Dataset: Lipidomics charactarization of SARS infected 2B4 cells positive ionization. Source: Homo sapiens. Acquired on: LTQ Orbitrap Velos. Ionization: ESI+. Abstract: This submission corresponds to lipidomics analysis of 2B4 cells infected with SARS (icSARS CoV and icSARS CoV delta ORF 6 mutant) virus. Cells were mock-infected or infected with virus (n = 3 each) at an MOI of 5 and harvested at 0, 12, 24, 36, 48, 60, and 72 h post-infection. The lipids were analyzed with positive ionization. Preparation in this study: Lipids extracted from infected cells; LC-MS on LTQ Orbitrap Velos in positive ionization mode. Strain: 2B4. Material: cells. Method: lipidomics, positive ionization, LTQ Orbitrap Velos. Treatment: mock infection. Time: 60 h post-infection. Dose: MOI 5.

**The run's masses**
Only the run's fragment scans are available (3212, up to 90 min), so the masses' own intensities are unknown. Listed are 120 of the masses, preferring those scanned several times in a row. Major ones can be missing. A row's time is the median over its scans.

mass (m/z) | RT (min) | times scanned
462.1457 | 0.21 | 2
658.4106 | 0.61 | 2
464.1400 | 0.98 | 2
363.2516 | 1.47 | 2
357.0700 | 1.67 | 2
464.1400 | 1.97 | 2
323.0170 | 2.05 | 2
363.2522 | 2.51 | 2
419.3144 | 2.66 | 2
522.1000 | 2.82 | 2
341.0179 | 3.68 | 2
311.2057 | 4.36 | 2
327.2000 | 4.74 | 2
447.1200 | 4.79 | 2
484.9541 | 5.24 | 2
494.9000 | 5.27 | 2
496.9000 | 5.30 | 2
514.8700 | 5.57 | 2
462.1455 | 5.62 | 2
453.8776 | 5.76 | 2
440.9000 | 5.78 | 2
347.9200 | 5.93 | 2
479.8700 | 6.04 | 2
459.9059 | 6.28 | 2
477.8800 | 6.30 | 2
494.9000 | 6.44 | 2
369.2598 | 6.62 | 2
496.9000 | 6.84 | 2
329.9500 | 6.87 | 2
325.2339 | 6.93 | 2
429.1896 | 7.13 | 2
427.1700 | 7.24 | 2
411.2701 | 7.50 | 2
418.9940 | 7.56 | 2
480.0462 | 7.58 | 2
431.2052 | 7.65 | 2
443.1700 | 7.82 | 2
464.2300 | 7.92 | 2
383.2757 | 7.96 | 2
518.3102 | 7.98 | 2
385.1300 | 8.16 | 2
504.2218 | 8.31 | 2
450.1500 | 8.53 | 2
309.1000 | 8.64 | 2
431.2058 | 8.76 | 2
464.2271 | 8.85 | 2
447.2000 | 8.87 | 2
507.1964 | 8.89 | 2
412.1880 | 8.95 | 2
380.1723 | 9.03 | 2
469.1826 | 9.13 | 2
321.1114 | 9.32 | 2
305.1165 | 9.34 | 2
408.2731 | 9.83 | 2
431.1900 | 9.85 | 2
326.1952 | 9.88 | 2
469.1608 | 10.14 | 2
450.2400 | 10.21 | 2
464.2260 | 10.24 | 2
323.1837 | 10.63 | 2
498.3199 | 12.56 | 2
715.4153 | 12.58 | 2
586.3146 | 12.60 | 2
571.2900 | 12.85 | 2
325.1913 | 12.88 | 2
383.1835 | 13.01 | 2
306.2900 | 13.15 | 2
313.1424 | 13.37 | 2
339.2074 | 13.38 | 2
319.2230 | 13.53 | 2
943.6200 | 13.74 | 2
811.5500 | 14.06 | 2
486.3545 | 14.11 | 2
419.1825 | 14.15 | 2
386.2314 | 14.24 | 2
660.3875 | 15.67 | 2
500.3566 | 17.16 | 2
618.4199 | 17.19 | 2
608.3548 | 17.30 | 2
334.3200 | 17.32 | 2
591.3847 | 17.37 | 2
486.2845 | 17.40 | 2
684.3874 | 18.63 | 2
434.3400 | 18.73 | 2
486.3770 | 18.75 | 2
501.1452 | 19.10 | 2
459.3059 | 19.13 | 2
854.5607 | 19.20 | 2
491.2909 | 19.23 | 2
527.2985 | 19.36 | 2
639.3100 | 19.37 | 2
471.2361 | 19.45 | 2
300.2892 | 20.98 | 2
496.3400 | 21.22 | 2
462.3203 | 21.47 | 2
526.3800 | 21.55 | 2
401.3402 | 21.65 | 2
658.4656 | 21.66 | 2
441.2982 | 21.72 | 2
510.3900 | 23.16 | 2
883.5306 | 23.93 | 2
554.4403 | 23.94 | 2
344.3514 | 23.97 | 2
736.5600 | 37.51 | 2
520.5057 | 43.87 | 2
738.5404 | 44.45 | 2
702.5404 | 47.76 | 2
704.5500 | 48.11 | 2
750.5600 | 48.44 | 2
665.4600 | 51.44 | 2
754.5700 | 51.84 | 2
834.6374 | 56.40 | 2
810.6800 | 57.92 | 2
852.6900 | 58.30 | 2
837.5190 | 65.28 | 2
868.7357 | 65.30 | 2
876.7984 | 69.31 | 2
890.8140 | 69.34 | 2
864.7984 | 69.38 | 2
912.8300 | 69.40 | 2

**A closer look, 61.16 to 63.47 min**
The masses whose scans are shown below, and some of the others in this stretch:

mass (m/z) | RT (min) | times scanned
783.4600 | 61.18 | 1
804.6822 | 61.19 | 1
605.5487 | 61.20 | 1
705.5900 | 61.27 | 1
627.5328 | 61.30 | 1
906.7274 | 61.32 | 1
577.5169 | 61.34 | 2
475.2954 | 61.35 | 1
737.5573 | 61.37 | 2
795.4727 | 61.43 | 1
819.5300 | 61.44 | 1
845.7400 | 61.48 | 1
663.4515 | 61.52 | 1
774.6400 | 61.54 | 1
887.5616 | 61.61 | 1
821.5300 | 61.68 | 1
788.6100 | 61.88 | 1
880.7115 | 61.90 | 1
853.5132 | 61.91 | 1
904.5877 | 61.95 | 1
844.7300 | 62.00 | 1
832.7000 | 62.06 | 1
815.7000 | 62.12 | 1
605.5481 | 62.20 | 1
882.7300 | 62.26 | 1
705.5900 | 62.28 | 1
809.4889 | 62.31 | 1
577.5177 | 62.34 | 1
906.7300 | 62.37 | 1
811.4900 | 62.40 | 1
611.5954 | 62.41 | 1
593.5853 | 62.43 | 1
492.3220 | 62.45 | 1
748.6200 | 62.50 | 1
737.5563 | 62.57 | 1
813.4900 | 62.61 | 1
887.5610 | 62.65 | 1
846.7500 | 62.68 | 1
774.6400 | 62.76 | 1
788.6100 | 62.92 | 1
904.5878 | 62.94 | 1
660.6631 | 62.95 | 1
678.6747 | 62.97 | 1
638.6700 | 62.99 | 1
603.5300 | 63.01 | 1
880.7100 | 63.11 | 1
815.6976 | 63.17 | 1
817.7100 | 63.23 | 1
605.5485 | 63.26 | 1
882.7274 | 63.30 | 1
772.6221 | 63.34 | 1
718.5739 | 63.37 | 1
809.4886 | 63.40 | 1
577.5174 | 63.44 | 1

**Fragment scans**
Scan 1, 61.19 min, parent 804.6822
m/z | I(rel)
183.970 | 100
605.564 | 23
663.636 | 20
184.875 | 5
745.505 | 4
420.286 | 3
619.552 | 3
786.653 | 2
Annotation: Ion formula probably C46H95NO7P+. A better scan would help confirm this. Some main peaks are unassigned, so the spectrum may be mixed.

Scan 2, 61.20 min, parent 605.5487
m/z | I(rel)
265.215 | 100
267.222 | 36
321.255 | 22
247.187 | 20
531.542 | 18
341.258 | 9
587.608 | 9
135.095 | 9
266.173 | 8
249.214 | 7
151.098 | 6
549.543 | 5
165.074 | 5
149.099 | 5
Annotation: Ion formula probably C39H73O4+.
Peak formulas, by exact mass: 151.098: C6H15O4+; 247.187: C13H27O4+; 265.215: C17H29O2+; 321.255: C24H33+

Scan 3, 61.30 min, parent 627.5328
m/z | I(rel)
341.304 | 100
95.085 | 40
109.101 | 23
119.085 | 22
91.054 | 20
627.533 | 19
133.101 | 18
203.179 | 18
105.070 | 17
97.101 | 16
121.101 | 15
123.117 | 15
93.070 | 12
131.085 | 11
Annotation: Ion C41H71O4+, likely [M+H-H2O]+ of C41H72O5; structure open. Confidence 0.95. Likely class: Glycerolipids.
Peak formulas, by exact mass: 91.054: C7H7+; 93.070: C7H9+; 95.085: C7H11+; 97.101: C7H13+; 105.070: C8H9+; 109.101: C8H13+; 119.085: C9H11+; 121.101: C9H13+; 123.117: C9H15+; 131.085: C10H11+; 133.101: C10H13+; 203.179: C15H23+; 341.304: C21H41O3+; 627.533: C41H71O4+ precursor

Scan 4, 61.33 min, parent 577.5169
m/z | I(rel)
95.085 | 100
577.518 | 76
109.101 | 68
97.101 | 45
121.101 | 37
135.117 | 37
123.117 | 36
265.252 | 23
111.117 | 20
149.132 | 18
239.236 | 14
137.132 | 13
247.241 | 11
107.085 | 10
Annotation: Composition C37H69O4+; not identified further. Confidence 1.00. Likely class: Glycerolipids.
Peak formulas, by exact mass: 95.085: C7H11+; 97.101: C7H13+; 107.085: C8H11+; 109.101: C8H13+; 111.117: C8H15+; 121.101: C9H13+; 123.117: C9H15+; 135.117: C10H15+; 137.132: C10H17+; 149.132: C11H17+; 239.236: C16H31O+; 247.241: C18H31+; 265.252: C18H33O+; 577.518: C37H69O4+ precursor

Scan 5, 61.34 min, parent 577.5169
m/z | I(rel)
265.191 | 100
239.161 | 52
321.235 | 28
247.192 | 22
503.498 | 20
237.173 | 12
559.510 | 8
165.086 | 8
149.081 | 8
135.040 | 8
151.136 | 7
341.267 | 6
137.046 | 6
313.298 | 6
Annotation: Ion C37H69O4+, likely [M+H-H2O]+ of C37H70O5; structure open. Confidence 0.88. Likely class: Glycerolipids. A better scan would help confirm this.
Peak formulas, by exact mass: 149.081: C6H13O4+; 239.161: C14H23O3+; 247.192: C13H27O4+; 265.191: C20H25+; 341.267: C20H37O4+; 559.510: C37H67O3+

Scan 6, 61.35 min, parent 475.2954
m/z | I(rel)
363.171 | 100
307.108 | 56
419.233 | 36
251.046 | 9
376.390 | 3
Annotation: Ion C28H44O4P+, likely [M+H]+ of C28H43O4P; structure open. Confidence 0.99. Likely class: Organic phosphoric acids and derivatives.
Candidates for C28H43O4P [M+H]+, with the chance of each: bis(2,4-ditert-butylphenyl) hydrogen phosphate, CC(C)(C)c1ccc(OP(=O)(O)Oc2ccc(C(C)(C)C)cc2C(C)(C)C)c(C(C)(C)C)c1 36%; none of these 64%
Peak formulas, by exact mass: 307.108: C16H20O4P+; 363.171: C20H28O4P+; 419.233: C24H36O4P+

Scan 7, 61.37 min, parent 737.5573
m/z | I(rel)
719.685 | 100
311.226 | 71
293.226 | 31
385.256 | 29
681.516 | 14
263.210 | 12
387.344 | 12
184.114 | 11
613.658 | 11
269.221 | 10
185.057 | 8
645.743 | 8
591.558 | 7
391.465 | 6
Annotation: Ion formula probably C42H78N2O6P+. A better scan would help confirm this.

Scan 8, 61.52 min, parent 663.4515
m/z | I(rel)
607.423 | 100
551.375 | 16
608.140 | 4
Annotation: Likely Tris(2,4-di-tert-butylphenyl)phosphate, CC(C)(C)c1ccc(OP(=O)(Oc2ccc(C(C)(C)C)cc2C(C)(C)C)Oc2ccc(C(C)(C)C)cc2C(C)(C)C)c(C(C)(C)C)c1 (C42H63O4P, [M+H]+). A better scan would help confirm this. Confidence 0.74.
Candidates for C42H63O4P [M+H]+, with the chance of each: Tris(2,4-di-tert-butylphenyl)phosphate, CC(C)(C)c1ccc(OP(=O)(Oc2ccc(C(C)(C)C)cc2C(C)(C)C)Oc2ccc(C(C)(C)C)cc2C(C)(C)C)c(C(C)(C)C)c1 74%; tris(3,5-ditert-butylphenyl) phosphate, CC(C)(C)c1cc(OP(=O)(Oc2cc(C(C)(C)C)cc(C(C)(C)C)c2)Oc2cc(C(C)(C)C)cc(C(C)(C)C)c2)cc(C(C)(C)C)c1 4%; none of these 22%
Peak formulas, by exact mass: 607.423: C39H60O3P+

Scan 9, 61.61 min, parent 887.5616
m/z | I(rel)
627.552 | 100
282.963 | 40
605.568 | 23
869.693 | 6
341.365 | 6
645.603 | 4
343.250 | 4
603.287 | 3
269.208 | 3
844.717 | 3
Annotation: Ion C47H84O13P+, likely [M+H]+ of C47H83O13P; structure open. A better scan would help confirm this. Confidence 0.75.

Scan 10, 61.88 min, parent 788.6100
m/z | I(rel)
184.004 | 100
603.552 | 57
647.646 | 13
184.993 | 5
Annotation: Ion formula probably C44H87NO8P+. A better scan would help confirm this.

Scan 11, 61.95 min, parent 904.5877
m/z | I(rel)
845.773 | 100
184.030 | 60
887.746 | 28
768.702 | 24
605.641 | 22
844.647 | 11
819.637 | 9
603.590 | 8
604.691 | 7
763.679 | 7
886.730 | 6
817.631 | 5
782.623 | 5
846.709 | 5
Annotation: Ion formula probably C47H87NO13P+. Some main peaks are unassigned, so the spectrum may be mixed.

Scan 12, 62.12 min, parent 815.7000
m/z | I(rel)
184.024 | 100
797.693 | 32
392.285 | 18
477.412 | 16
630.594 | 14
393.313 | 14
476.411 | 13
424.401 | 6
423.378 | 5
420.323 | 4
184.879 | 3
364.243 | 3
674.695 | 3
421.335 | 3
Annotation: Ion formula probably C47H96N2O6P+. A better scan would help confirm this.

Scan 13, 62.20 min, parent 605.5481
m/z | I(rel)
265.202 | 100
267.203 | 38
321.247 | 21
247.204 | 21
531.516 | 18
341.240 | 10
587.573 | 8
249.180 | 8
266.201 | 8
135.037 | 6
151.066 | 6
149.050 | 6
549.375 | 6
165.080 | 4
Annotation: Ion formula probably C39H73O4+. A better scan would help confirm this.

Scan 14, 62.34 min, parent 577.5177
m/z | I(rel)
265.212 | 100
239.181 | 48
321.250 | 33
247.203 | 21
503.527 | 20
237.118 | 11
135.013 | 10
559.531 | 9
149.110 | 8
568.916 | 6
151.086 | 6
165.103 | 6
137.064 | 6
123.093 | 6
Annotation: Composition C37H69O4+; not identified further. A better scan would help confirm this.

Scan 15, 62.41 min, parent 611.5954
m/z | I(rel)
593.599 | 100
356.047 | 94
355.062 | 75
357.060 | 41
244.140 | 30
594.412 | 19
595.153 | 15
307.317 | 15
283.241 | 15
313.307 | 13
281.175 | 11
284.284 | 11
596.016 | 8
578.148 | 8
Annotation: Ion formula probably C39H79O4+. A better scan would help confirm this. Some main peaks are unassigned, so the spectrum may be mixed.

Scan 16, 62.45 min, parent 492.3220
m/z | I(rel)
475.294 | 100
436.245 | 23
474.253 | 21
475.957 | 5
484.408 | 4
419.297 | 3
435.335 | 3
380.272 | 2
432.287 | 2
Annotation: Ion formula probably C28H47NO4P+. Another ion of the same compound would help confirm this. Confidence 0.89.
Peak formulas, by exact mass: 475.294: C28H44O4P+

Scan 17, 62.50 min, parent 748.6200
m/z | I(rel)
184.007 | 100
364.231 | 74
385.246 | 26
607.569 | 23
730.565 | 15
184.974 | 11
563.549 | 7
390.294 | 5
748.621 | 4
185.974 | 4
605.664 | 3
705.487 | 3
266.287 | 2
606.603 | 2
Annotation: Ion formula probably C42H87NO7P+. A better scan would help confirm this.

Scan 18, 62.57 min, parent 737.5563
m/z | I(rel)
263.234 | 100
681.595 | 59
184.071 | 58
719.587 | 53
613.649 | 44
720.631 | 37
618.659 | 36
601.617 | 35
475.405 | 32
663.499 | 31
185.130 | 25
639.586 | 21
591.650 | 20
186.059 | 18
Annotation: Ion formula probably C42H78N2O6P+. A better scan would help confirm this.

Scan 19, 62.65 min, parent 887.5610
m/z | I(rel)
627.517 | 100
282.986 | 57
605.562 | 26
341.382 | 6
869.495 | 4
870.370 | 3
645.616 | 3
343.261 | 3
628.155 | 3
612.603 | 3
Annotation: Ion C45H85NaO13P+, likely [M+Na]+ of C45H85O13P; structure open. Confidence 0.92. Likely class: Glycerophospholipids. A better scan would help confirm this.

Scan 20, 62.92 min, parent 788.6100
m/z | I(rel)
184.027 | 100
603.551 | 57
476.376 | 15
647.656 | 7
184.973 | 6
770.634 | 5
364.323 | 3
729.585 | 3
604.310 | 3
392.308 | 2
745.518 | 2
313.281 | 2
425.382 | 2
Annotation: Ion formula probably C44H87NO8P+. A better scan would help confirm this. Confidence 0.76.

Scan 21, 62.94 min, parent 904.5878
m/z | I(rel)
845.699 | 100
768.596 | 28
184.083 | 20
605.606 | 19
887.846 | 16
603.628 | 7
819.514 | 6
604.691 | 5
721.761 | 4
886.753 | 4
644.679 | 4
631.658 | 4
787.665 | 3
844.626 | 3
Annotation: Ion formula probably C47H87NO13P+. Some main peaks are unassigned, so the spectrum may be mixed.

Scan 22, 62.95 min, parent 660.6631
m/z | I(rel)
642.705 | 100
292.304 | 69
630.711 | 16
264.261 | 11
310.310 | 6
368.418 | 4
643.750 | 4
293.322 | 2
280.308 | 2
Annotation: Ion formula probably C44H86NO2+. Some main peaks are unassigned, so the spectrum may be mixed.

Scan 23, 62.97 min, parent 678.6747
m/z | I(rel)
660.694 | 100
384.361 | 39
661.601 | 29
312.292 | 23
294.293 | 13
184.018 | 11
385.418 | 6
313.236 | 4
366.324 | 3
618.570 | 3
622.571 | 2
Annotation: Ion formula probably C44H88NO3+. A better scan would help confirm this.

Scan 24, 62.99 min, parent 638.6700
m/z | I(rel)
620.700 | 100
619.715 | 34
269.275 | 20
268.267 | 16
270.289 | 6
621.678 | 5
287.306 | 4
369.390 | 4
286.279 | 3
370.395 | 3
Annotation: Likely inorganic or metal-containing ion. A better scan would help confirm this. Confidence 0.73.

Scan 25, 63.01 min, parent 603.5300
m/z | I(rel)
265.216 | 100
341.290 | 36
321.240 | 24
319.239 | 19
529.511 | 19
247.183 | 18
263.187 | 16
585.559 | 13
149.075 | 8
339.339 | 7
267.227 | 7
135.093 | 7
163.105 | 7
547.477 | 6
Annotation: Ion C39H71O4+, likely [M+H-H2O]+ of C39H72O5; structure open. Confidence 0.89. Likely class: Glycerolipids. A better scan would help confirm this.
Peak formulas, by exact mass: 265.216: C17H29O2+; 319.239: C24H31+; 321.240: C20H33O3+; 547.477: C35H63O4+

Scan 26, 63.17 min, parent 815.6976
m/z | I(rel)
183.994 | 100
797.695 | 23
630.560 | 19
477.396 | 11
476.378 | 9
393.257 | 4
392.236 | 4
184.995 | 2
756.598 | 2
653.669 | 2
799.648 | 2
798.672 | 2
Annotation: Ion formula probably C47H96N2O6P+. A better scan would help confirm this.

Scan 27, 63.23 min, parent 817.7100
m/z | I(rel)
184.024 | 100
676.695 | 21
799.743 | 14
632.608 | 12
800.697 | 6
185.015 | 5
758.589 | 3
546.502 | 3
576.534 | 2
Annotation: Ion formula probably C47H98N2O6P+. A better scan would help confirm this.

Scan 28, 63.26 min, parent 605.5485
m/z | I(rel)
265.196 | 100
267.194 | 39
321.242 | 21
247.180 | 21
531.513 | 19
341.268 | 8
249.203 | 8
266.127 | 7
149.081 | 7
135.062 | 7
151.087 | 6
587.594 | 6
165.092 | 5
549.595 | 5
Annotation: Ion C39H73O4+, likely [M+H-H2O]+ of C39H74O5; structure open. Confidence 0.88. Likely class: Glycerolipids. A better scan would help confirm this.
Peak formulas, by exact mass: 149.081: C6H13O4+; 165.092: C10H13O2+; 249.203: C13H29O4+; 265.196: C20H25+; 267.194: C16H27O3+; 321.242: C20H33O3+; 341.268: C20H37O4+; 531.513: C36H67O2+

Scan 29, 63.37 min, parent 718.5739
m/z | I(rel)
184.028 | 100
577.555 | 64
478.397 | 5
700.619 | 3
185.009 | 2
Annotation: Ion formula probably C40H81NO7P+. A better scan would help confirm this. Confidence 0.74.
Peak formulas, by exact mass: 478.397: C26H57NO4P+; 577.555: C38H73O3+

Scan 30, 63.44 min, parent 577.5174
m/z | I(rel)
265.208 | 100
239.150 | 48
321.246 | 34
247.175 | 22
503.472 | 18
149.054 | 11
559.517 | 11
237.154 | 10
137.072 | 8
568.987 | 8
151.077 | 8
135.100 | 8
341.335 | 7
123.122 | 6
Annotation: Ion formula probably C37H69O4+. A better scan would help confirm this. Some main peaks are unassigned, so the spectrum may be mixed.

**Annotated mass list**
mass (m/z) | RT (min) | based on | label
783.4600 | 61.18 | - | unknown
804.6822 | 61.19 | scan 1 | tentatively C46H95NO7P+ (the spectrum may be mixed)
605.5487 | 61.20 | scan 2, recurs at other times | tentatively C39H73O4+ (perhaps background, or a peak's tail)
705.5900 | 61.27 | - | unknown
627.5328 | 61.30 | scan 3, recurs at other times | probably C41H72O5 [M+H-H2O]+ (perhaps background, or a peak's tail)
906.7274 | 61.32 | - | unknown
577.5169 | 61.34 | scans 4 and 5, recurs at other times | probably C37H70O5 [M+H-H2O]+ (perhaps background, or a peak's tail)
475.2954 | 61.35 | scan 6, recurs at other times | probably C28H43O4P [M+H]+ (perhaps background, or a peak's tail)
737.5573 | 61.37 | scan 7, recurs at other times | tentatively C42H78N2O6P+ (perhaps background, or a peak's tail)
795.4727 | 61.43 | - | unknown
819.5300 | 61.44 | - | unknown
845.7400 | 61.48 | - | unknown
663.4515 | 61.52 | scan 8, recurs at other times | likely Tris(2,4-di-tert-butylphenyl)phosphate, C42H63O4P [M+H]+, usually a lab contaminant (perhaps background, or a peak's tail)
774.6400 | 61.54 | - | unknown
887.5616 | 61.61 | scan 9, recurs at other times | probably C47H83O13P [M+H]+ (perhaps background, or a peak's tail)
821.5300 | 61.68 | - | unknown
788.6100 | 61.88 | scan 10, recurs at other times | tentatively C44H87NO8P+ (perhaps background, or a peak's tail)
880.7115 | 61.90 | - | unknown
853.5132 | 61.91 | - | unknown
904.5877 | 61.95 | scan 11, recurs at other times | tentatively C47H87NO13P+ (the spectrum may be mixed) (perhaps background, or a peak's tail)
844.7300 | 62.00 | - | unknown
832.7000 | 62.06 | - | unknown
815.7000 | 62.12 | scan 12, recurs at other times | tentatively C47H96N2O6P+ (perhaps background, or a peak's tail)
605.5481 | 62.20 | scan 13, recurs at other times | tentatively C39H73O4+ (perhaps background, or a peak's tail)
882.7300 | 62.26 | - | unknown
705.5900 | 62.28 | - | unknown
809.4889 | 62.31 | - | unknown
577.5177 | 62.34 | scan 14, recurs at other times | probably C37H69O4+ (perhaps background, or a peak's tail)
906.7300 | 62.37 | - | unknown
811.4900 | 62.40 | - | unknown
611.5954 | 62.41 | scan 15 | tentatively C39H79O4+ (the spectrum may be mixed)
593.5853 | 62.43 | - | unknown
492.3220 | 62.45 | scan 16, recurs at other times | tentatively C28H47NO4P+ (perhaps background, or a peak's tail)
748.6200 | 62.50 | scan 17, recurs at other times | tentatively C42H87NO7P+ (perhaps background, or a peak's tail)
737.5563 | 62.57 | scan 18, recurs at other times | tentatively C42H78N2O6P+ (perhaps background, or a peak's tail)
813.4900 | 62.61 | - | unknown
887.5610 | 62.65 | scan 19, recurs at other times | probably C45H85O13P [M+Na]+ (perhaps background, or a peak's tail)
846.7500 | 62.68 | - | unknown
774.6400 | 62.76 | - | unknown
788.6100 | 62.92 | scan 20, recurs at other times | tentatively C44H87NO8P+ (perhaps background, or a peak's tail)
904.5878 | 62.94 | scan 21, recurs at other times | tentatively C47H87NO13P+ (the spectrum may be mixed) (perhaps background, or a peak's tail)
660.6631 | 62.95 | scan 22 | tentatively C44H86NO2+ (the spectrum may be mixed)
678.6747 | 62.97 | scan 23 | tentatively C44H88NO3+
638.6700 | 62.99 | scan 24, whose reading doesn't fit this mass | unknown
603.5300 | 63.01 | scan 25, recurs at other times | probably C39H72O5 [M+H-H2O]+ (perhaps background, or a peak's tail)
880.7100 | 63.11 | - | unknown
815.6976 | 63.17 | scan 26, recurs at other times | tentatively C47H96N2O6P+ (perhaps background, or a peak's tail)
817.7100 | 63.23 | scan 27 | tentatively C47H98N2O6P+
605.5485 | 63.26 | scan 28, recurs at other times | probably C39H74O5 [M+H-H2O]+ (perhaps background, or a peak's tail)
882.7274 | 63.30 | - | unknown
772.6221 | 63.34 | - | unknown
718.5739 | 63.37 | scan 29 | tentatively C40H81NO7P+
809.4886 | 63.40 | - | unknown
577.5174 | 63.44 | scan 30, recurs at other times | tentatively C37H69O4+ (the spectrum may be mixed) (perhaps background, or a peak's tail)